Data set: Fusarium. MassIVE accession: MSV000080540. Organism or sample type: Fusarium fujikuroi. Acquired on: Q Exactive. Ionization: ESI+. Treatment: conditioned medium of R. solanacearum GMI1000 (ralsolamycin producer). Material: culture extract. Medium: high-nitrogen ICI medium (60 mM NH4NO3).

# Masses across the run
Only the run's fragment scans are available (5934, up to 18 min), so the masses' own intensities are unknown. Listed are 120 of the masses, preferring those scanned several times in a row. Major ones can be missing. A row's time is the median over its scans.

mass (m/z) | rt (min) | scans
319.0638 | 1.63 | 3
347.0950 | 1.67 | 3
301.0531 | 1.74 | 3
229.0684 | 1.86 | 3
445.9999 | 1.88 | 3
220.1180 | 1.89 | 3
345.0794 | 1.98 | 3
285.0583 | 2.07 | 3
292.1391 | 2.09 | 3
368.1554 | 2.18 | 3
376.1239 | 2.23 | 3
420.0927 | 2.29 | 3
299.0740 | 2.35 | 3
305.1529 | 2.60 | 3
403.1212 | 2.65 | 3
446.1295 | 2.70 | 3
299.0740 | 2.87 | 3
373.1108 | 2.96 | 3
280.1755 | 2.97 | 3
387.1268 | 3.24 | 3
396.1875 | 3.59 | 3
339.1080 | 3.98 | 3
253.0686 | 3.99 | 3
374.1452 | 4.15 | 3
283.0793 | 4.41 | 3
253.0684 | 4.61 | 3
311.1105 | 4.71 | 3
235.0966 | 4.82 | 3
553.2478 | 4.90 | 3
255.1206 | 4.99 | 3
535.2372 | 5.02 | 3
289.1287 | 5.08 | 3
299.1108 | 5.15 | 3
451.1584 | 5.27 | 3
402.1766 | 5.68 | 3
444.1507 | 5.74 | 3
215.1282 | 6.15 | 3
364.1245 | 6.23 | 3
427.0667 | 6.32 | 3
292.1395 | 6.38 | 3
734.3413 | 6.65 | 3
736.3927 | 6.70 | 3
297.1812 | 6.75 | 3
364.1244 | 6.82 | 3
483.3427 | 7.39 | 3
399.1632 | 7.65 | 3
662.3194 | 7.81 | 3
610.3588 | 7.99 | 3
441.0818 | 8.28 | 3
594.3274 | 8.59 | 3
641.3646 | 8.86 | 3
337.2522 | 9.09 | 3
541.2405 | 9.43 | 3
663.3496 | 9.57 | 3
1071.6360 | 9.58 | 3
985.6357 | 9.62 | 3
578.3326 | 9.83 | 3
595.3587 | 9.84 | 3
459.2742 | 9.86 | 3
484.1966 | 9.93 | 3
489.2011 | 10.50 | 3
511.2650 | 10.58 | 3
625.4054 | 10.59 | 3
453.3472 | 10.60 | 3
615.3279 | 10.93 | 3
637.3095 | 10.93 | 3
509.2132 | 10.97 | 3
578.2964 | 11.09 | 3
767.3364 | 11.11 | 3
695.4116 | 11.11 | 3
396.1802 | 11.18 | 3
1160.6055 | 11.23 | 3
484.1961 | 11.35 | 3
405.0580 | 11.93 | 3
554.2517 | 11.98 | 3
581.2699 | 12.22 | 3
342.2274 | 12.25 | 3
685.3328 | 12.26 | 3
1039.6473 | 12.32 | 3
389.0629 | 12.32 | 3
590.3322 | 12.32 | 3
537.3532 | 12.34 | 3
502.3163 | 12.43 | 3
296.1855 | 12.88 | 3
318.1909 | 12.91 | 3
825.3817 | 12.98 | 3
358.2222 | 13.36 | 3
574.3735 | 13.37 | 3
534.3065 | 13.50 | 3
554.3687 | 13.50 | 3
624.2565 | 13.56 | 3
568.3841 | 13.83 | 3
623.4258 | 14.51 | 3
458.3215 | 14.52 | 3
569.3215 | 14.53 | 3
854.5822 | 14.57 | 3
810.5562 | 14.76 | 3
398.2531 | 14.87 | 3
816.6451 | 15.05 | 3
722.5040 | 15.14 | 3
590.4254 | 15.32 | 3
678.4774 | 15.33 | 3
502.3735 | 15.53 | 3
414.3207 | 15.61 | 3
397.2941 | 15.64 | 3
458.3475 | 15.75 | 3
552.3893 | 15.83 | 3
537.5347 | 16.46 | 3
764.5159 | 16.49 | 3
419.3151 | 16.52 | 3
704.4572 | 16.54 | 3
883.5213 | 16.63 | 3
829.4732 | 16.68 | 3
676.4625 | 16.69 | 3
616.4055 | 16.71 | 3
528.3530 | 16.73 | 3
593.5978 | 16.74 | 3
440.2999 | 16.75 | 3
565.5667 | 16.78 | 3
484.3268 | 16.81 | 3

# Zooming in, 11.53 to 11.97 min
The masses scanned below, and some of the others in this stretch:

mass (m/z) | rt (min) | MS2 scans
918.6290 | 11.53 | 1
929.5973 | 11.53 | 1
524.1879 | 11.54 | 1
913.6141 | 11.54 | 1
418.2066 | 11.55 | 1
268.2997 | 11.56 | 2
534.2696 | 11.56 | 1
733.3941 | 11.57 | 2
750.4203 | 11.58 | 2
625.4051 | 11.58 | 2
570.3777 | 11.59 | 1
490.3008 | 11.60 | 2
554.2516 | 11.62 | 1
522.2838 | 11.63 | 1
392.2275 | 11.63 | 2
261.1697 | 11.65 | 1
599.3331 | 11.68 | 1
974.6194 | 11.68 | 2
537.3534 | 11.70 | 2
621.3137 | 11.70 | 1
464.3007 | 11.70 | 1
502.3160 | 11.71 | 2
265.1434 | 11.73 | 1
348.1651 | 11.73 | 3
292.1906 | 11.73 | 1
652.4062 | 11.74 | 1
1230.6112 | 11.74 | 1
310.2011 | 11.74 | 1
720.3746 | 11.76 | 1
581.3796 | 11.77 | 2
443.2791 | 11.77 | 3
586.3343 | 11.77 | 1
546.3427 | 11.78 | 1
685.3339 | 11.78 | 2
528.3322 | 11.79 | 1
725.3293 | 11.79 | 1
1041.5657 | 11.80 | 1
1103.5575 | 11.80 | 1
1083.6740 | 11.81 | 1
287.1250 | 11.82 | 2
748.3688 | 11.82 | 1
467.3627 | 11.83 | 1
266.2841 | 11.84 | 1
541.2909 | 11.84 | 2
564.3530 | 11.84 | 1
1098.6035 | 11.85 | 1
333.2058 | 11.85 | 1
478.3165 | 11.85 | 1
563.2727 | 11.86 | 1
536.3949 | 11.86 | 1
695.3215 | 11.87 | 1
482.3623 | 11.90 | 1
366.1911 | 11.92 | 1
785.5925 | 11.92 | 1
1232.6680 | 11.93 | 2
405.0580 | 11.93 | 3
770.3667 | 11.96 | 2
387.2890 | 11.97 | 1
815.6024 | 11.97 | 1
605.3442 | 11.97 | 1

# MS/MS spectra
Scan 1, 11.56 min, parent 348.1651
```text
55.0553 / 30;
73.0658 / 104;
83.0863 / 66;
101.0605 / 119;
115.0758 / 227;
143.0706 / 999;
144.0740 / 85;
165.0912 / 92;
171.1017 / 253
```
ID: Ion C15H26NO8+, likely [M+NH4]+ of C15H22O8; structure open.
Annotated peaks: 73.0658 = C4H9O+ | 83.0863 = C6H11+ | 101.0605 = C5H9O2+ | 115.0758 = C6H11O2+ | 165.0912 = C10H13O2+ | 171.1017 = C9H15O3+

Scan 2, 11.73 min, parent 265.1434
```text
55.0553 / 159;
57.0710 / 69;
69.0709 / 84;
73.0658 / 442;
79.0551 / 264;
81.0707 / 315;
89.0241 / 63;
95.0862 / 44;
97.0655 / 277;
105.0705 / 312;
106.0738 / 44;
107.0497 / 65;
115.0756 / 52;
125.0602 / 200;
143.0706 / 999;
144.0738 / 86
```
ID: Ion C15H21O4+, likely [M+H]+ of C15H20O4; structure open.
Annotated peaks: 55.0553 = C4H7+ | 57.0710 = C4H9+ | 69.0709 = C5H9+ | 73.0658 = C4H9O+ | 79.0551 = C6H7+ | 81.0707 = C6H9+ | 89.0241 = C3H5O3+ | 95.0862 = C7H11+ | 97.0655 = C6H9O+ | 105.0705 = C8H9+ | 107.0497 = C7H7O+ | 115.0756 = C6H11O2+ | 125.0602 = C7H9O2+

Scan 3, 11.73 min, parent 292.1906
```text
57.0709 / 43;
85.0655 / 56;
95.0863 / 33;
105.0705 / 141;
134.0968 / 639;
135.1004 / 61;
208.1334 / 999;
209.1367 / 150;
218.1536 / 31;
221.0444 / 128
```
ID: Ion C17H26NO3+, likely [M+H]+ of C17H25NO3; structure open. Likely class: Carboxylic acids and derivatives.
Annotated peaks: 57.0709 = C4H9+ | 85.0655 = C5H9O+ | 105.0705 = C8H9+ | 134.0968 = C9H12N+ | 208.1334 = C12H18NO2+ loss of C5H8O

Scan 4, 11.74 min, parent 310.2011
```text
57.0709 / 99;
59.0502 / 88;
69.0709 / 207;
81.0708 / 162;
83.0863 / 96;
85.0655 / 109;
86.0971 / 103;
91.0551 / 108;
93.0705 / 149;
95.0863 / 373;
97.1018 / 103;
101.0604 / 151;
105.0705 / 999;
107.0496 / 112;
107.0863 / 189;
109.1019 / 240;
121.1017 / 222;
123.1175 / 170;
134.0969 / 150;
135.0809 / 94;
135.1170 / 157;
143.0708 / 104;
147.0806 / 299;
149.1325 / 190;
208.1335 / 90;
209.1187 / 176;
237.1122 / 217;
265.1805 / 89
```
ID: Ion C17H28NO4+, likely [M+NH4]+ of C17H24O4; structure open.
Annotated peaks: 57.0709 = C4H9+ | 59.0502 = C3H7O+ | 69.0709 = C5H9+ | 81.0708 = C6H9+ | 83.0863 = C6H11+ | 85.0655 = C5H9O+ | 91.0551 = C7H7+ | 93.0705 = C7H9+ | 95.0863 = C7H11+ | 97.1018 = C7H13+ | 101.0604 = C5H9O2+ | 105.0705 = C8H9+ | 107.0496 = C7H7O+ | 107.0863 = C8H11+ | 109.1019 = C8H13+ | 121.1017 = C9H13+ | 123.1175 = C9H15+ | 135.0809 = C9H11O+ | 135.1170 = C10H15+ | 147.0806 = C10H11O+ | 149.1325 = C11H17+ | 208.1335 = C12H18NO2+ | 209.1187 = C12H17O3+ | 237.1122 = C13H17O4+ loss of C4H11N | 265.1805 = C16H25O3+ loss of CH3NO

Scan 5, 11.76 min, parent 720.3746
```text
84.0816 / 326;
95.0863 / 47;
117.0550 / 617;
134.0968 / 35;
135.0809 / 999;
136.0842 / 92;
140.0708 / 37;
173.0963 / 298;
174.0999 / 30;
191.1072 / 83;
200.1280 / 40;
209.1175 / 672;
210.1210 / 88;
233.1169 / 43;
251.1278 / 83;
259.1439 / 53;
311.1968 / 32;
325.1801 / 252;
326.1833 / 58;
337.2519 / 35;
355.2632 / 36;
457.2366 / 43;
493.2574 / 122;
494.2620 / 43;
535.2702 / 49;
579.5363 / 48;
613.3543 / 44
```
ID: The ion is C41H54NO10+. Likely class: Benzene and substituted derivatives.
Annotated peaks: 95.0863 = C7H11+ | 117.0550 = C5H9O3+ | 135.0809 = C9H11O+ | 173.0963 = C12H13O+ | 191.1072 = C12H15O2+ | 200.1280 = C10H18NO3+ | 209.1175 = C12H17O3+ | 251.1278 = C14H19O4+ | 325.1801 = C21H25O3+ | 535.2702 = C32H39O7+ | 613.3543 = C39H49O6+

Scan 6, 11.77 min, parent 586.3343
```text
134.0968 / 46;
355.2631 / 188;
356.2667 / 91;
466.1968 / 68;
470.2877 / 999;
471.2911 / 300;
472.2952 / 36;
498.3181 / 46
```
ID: Ion C31H49NNaO8+, likely [M+Na]+ of C31H49NO8; structure open. Likely class: Steroids and steroid derivatives. This ion alone may not settle the call.
Annotated peaks: 134.0968 = C9H12N+ | 470.2877 = C26H41NNaO5+

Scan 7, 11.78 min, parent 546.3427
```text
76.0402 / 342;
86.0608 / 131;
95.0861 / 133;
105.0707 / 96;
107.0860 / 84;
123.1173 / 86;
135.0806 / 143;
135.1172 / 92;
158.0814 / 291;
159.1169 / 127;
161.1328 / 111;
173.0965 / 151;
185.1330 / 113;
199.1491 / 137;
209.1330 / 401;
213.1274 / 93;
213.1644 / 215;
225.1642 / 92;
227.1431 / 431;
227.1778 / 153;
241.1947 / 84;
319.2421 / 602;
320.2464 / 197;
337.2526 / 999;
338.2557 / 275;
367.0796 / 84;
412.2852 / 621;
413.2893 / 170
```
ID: Tentative composition C31H48NO7+.
Annotated peaks: 76.0402 = C2H6NO2+ | 86.0608 = C4H8NO+ | 95.0861 = C7H11+ | 105.0707 = C8H9+ | 107.0860 = C8H11+ | 123.1173 = C9H15+ | 135.0806 = C9H11O+ | 135.1172 = C10H15+ | 158.0814 = C7H12NO3+ | 159.1169 = C12H15+ | 161.1328 = C12H17+ | 173.0965 = C12H13O+ | 185.1330 = C14H17+ | 199.1491 = C15H19+ | 209.1330 = C16H17+ | 213.1274 = C15H17O+ | 213.1644 = C16H21+ | 225.1642 = C17H21+ | 227.1431 = C16H19O+ | 319.2421 = C24H31+ | 337.2526 = C24H33O+ | 412.2852 = C26H38NO3+

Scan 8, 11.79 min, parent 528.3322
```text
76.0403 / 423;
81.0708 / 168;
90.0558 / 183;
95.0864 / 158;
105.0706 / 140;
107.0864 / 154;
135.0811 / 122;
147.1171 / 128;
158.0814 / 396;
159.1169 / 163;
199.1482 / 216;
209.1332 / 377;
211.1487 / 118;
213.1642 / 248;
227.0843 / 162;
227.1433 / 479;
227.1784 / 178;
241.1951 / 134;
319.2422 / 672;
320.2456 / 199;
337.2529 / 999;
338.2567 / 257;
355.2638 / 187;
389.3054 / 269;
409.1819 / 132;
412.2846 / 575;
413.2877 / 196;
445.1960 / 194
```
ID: Tentative composition C31H46NO6+.
Annotated peaks: 76.0403 = C2H6NO2+ | 81.0708 = C6H9+ | 90.0558 = C3H8NO2+ | 95.0864 = C7H11+ | 105.0706 = C8H9+ | 107.0864 = C8H11+ | 135.0811 = C9H11O+ | 147.1171 = C11H15+ | 158.0814 = C7H12NO3+ | 159.1169 = C12H15+ | 199.1482 = C15H19+ | 209.1332 = C16H17+ | 211.1487 = C16H19+ | 213.1642 = C16H21+ | 227.1433 = C16H19O+ | 241.1951 = C18H25+ | 319.2422 = C24H31+ | 337.2529 = C24H33O+ | 355.2638 = C24H35O2+ | 389.3054 = C25H41O3+ | 412.2846 = C26H38NO3+

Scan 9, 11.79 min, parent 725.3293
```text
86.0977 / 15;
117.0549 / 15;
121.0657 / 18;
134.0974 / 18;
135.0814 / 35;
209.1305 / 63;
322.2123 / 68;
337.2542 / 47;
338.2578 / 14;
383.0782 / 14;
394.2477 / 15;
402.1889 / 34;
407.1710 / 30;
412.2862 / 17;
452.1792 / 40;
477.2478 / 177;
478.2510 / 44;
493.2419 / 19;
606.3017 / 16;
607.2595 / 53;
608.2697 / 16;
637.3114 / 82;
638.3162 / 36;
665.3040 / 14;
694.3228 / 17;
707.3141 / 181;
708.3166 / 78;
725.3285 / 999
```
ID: The ion is C41H50NaO10+. This ion alone may not settle the call.

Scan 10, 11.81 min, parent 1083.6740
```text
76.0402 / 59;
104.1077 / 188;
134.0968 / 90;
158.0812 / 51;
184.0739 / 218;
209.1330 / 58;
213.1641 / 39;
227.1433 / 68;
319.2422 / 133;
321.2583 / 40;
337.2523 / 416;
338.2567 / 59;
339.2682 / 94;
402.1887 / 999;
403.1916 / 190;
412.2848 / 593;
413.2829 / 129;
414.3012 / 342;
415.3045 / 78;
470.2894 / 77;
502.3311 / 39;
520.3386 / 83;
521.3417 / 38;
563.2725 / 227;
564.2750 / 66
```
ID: Fragments with one fitting formula: 134.0968 C9H12N+, 104.1077 C5H14NO+, 76.0402 C2H6NO2+. Possible markers: 104.1077 (choline). No confident formula. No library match.

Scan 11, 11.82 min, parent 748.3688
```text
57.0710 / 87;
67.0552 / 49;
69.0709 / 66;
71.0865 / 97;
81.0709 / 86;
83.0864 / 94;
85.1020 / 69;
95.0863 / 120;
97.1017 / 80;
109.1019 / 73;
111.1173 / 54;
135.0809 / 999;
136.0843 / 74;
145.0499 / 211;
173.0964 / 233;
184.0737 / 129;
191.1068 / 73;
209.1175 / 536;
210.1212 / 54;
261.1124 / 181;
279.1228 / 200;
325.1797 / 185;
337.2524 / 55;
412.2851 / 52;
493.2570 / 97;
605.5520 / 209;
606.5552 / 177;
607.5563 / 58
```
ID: Fragments with one fitting formula: 135.0809 C9H11O+, 111.1173 C8H15+, 109.1019 C8H13+, 97.1017 C7H13+, 95.0863 C7H11+, 85.1020 C6H13+, 83.0864 C6H11+, 81.0709 C6H9+. Formula candidates: C42H54NO11+ 0.22. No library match.

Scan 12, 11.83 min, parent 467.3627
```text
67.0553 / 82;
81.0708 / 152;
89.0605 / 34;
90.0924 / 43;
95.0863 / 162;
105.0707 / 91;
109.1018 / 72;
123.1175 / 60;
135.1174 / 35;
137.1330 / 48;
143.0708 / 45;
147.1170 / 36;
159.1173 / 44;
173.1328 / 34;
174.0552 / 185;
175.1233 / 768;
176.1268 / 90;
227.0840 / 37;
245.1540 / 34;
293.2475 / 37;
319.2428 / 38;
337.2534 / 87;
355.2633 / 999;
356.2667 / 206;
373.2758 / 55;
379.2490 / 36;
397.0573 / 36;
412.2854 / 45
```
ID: Formula candidates: C30H47N2O2+ 0.56. The first would be C30H46N2O2 as [M+H]+. If C30H47N2O2+: peaks explained: 355.2633 C24H35O2+, 337.2534 C24H33O+, 175.1233 C11H15N2+, 174.0552 C10H8NO2+, 159.1173 C12H15+, 137.1330 C10H17+, 123.1175 C9H15+, 109.1018 C8H13+, 105.0707 C8H9+, 95.0863 C7H11+, 90.0924 C4H12NO+, 81.0708 C6H9+, 67.0553 C5H7+. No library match.

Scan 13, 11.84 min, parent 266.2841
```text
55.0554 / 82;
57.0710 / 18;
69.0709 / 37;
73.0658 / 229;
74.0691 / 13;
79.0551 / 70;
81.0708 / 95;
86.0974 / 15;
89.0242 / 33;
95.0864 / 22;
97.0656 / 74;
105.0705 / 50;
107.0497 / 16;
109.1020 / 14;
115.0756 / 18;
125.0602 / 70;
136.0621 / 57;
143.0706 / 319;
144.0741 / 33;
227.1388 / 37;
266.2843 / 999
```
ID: Tentative composition C18H36N+. Possibly formed in the source.

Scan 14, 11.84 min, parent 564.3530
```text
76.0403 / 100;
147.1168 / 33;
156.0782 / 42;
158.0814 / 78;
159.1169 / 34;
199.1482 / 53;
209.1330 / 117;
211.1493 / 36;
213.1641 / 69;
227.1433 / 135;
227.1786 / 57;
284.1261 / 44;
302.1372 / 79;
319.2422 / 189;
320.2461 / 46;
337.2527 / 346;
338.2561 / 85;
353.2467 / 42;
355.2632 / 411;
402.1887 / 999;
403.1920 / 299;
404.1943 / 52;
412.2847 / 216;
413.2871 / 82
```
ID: Comes out with scan 6, and together they fit one molecule, C31H49NO8, as [M+Na]+ there and [M+H]+ here. The ion is then C31H50NO8+.

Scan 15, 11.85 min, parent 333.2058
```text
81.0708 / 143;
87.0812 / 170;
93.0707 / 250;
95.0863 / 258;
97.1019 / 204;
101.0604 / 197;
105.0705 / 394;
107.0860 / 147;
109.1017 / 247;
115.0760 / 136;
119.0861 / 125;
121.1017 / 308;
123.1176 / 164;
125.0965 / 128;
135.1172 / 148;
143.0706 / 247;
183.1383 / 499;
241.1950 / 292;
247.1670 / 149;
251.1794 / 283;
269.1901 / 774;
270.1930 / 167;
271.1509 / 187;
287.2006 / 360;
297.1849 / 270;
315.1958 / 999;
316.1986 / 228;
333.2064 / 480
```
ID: The ion is C20H29O4+.
Annotated peaks: 81.0708 = C6H9+ | 87.0812 = C5H11O+ | 93.0707 = C7H9+ | 95.0863 = C7H11+ | 97.1019 = C7H13+ | 101.0604 = C5H9O2+ | 105.0705 = C8H9+ | 107.0860 = C8H11+ | 109.1017 = C8H13+ | 115.0760 = C6H11O2+ | 119.0861 = C9H11+ | 121.1017 = C9H13+ | 123.1176 = C9H15+ | 125.0965 = C8H13O+ | 135.1172 = C10H15+ | 183.1383 = C11H19O2+ | 241.1950 = C18H25+ loss of C2H4O4 | 251.1794 = C19H23+ | 269.1901 = C19H25O+ loss of CH2O2 + H2O | 287.2006 = C19H27O2+ loss of CH2O2 | 297.1849 = C20H25O2+ loss of 2 H2O | 315.1958 = C20H27O3+ loss of H2O | 333.2064 = C20H29O4+ (precursor)

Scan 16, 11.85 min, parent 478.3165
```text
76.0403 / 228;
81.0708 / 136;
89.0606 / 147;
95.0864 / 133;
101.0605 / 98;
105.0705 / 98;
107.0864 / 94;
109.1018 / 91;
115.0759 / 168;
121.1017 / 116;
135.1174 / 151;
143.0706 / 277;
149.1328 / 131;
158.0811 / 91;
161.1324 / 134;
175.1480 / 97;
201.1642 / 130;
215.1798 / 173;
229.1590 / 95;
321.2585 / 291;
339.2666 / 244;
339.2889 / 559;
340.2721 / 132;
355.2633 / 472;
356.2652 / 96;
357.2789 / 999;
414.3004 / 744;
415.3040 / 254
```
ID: Ion C27H44NO6+, likely [M+H]+ of C27H43NO6; structure open. Likely class: Steroids and steroid derivatives.
Annotated peaks: 76.0403 = C2H6NO2+ | 81.0708 = C6H9+ | 95.0864 = C7H11+ | 101.0605 = C5H9O2+ | 105.0705 = C8H9+ | 107.0864 = C8H11+ | 109.1018 = C8H13+ | 115.0759 = C6H11O2+ | 121.1017 = C9H13+ | 135.1174 = C10H15+ | 149.1328 = C11H17+ | 158.0811 = C7H12NO3+ | 161.1324 = C12H17+ | 175.1480 = C13H19+ | 201.1642 = C15H21+ | 215.1798 = C16H23+ | 229.1590 = C16H21O+ | 321.2585 = C24H33+ | 355.2633 = C24H35O2+ | 357.2789 = C24H37O2+ | 414.3004 = C26H40NO3+ loss of CH2O2 + H2O

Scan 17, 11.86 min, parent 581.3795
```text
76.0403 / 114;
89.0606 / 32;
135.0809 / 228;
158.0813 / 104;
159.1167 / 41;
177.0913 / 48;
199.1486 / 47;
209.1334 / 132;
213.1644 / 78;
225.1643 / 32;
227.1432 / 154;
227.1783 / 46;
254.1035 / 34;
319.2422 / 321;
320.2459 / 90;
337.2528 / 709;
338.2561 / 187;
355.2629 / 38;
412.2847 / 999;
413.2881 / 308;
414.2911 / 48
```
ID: Appears at about the same time as scan 6, and together they fit one molecule, C31H49NO8, as [M+Na]+ there and [M+NH4]+ here. The ion is then C31H53N2O8+.
Annotated peaks: 76.0403 = C2H6NO2+ | 135.0809 = C9H11O+ | 158.0813 = C7H12NO3+ | 159.1167 = C12H15+ | 177.0913 = C11H13O2+ | 199.1486 = C15H19+ | 209.1334 = C16H17+ | 213.1644 = C16H21+ | 227.1432 = C16H19O+ | 319.2422 = C24H31+ | 412.2847 = C23H40O6+•

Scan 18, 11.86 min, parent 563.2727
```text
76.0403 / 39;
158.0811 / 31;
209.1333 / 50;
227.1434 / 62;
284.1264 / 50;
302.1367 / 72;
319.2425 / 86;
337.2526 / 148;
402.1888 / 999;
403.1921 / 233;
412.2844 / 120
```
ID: Formula candidates: C25H44N2O10P+ 0.18; C30H40N2NaO7+ 0.11. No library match.

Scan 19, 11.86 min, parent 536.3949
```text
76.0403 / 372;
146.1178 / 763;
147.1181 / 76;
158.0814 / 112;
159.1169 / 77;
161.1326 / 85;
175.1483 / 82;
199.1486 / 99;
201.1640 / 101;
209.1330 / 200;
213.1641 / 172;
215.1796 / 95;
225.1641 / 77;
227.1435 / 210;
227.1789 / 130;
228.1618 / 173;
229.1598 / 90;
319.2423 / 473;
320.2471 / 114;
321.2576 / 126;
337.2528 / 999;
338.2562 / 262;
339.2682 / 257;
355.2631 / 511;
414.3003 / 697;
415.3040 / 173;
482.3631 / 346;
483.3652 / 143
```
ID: The ion is C31H54NO6+.

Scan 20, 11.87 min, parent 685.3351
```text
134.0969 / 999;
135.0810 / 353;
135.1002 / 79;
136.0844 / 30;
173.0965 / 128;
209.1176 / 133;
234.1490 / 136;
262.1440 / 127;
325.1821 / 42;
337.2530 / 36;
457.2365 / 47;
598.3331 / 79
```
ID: Fragments with one fitting formula: 135.0810 C9H11O+, 134.0969 C9H12N+. No confident formula. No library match.

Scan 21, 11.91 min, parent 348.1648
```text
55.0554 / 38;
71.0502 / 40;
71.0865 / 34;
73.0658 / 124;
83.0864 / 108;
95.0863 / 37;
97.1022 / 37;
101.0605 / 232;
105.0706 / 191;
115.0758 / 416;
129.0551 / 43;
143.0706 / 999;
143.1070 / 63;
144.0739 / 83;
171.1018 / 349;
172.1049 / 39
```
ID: Ion C15H26NO8+, likely [M+NH4]+ of C15H22O8; structure open.
Annotated peaks: 71.0502 = C4H7O+ | 73.0658 = C4H9O+ | 83.0864 = C6H11+ | 101.0605 = C5H9O2+ | 105.0706 = C8H9+ | 115.0758 = C6H11O2+ | 129.0551 = C6H9O3+ | 143.1070 = C8H15O2+ | 171.1018 = C9H15O3+

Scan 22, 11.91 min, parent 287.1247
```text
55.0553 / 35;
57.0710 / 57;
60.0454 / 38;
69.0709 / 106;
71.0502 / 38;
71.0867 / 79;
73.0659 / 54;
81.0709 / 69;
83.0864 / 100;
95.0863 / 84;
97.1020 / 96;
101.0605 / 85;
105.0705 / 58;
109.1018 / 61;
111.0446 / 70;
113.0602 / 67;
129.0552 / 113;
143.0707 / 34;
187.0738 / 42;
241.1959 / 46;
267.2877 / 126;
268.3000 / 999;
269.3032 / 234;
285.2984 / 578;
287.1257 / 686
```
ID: Tentative composition C15H20NaO4+. Much of the strong signal is not assigned to this ion.

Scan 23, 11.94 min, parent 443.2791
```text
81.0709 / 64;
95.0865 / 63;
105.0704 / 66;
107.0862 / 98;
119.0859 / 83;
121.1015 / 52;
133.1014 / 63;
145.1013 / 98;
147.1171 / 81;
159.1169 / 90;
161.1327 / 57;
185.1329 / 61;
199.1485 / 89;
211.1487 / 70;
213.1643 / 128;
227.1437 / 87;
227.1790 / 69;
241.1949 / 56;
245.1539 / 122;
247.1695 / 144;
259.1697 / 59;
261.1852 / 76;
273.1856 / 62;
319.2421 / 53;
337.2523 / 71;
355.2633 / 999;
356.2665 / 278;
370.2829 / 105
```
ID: Tentative composition C27H39O5+.
Annotated peaks: 81.0709 = C6H9+ | 95.0865 = C7H11+ | 105.0704 = C8H9+ | 107.0862 = C8H11+ | 119.0859 = C9H11+ | 121.1015 = C9H13+ | 133.1014 = C10H13+ | 145.1013 = C11H13+ | 147.1171 = C11H15+ | 159.1169 = C12H15+ | 161.1327 = C12H17+ | 185.1329 = C14H17+ | 199.1485 = C15H19+ | 211.1487 = C16H19+ | 213.1643 = C16H21+ | 227.1437 = C16H19O+ | 241.1949 = C18H25+ | 245.1539 = C16H21O2+ | 247.1695 = C16H23O2+ | 259.1697 = C17H23O2+ | 261.1852 = C17H25O2+ | 273.1856 = C18H25O2+ | 319.2421 = C24H31+ | 337.2523 = C24H33O+ | 355.2633 = C24H35O2+ loss of C3H4O3
Structure candidates for C27H42O7 [M+H-2H2O]+, most likely first: CC(=O)C(=O)OC1CCC2(C)C(C1)CC(O)C1C2CC(O)C2(C)C(C(C)CCC(=O)O)CCC12: 0.23 | COC(=O)CCC(C)C1CCC2C3C(OC=O)CC4CC(O)CCC4(C)C3CC(OC=O)C12C: 0.04 | none of these: 0.73

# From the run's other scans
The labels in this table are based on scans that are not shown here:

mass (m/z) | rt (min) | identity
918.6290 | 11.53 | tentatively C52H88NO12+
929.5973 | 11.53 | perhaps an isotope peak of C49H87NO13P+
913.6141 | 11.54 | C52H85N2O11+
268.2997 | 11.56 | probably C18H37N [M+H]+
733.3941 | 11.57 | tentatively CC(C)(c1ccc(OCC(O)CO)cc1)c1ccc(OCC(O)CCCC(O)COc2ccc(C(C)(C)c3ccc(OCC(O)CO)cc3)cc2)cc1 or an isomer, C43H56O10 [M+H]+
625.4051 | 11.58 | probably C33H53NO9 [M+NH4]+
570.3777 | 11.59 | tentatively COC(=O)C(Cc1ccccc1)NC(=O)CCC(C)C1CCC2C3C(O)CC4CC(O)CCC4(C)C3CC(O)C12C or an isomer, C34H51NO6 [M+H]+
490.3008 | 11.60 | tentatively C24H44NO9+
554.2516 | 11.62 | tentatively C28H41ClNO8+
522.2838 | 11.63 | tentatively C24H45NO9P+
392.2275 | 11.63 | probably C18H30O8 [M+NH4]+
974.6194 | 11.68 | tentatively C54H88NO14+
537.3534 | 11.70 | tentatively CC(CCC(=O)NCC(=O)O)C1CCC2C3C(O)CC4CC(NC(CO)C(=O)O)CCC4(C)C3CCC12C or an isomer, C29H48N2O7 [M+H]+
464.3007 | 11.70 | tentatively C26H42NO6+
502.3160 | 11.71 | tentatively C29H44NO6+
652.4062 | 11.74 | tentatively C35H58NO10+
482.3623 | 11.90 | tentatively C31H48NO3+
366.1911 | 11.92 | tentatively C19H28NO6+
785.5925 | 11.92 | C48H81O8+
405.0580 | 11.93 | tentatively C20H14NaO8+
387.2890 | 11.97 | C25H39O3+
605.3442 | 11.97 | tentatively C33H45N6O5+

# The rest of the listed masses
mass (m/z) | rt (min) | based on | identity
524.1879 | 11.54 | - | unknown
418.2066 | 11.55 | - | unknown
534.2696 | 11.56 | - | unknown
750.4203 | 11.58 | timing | probably [M+NH4]+ of the molecule that gives 733.3941 (C43H56O10)
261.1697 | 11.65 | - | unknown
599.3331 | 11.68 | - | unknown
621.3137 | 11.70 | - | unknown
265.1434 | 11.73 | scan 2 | probably C15H20O4 [M+H]+
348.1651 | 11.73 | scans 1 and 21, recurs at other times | probably C15H22O8 [M+NH4]+ (perhaps background, or a peak's tail)
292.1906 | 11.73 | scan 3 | probably C17H25NO3 [M+H]+
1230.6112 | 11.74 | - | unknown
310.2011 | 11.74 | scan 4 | probably C17H24O4 [M+NH4]+
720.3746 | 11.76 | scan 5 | C41H54NO10+
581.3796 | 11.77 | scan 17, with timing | probably [M+NH4]+ of the molecule that gives 564.3530 (C31H49NO8)
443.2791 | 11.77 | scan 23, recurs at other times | tentatively C27H39O5+ (perhaps background, or a peak's tail)
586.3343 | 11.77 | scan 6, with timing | probably [M+Na]+ of the molecule that gives 564.3530 (C31H49NO8)
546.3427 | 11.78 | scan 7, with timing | probably [M+H-H2O]+ of the molecule that gives 564.3530 (C31H49NO8)
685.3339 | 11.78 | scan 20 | unknown
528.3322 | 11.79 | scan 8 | tentatively C31H46NO6+
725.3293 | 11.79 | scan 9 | probably C41H50NaO10+
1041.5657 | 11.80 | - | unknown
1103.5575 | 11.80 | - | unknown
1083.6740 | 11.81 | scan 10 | unknown
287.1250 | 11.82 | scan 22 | tentatively C15H20NaO4+ (the spectrum may be mixed)
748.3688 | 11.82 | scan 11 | unknown
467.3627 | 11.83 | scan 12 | unknown
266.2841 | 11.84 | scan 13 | tentatively C18H36N+
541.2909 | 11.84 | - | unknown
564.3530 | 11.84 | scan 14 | probably C31H49NO8 [M+H]+ (the spectrum may be mixed)
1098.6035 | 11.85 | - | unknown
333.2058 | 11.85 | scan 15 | C20H29O4+
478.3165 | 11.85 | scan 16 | probably C27H43NO6 [M+H]+
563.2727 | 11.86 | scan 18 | unknown
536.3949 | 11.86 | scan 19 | probably C31H54NO6+
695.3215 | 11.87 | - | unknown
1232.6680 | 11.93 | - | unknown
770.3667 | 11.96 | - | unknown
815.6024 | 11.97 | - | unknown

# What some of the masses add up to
- At 11.57 min, 2 masses probably come from one molecule, tentatively CC(C)(c1ccc(OCC(O)CO)cc1)c1ccc(OCC(O)CCCC(O)COc2ccc(C(C)(C)c3ccc(OCC(O)CO)cc3)cc2)cc1 or an isomer (C43H56O10): 733.3941 [M+H]+ and 750.4203 [M+NH4]+.
- At 11.84 min, 4 masses probably come from one molecule, C31H49NO8: 564.3530 [M+H]+, 586.3343 [M+Na]+, 581.3796 [M+NH4]+ and 546.3427 [M+H-H2O]+.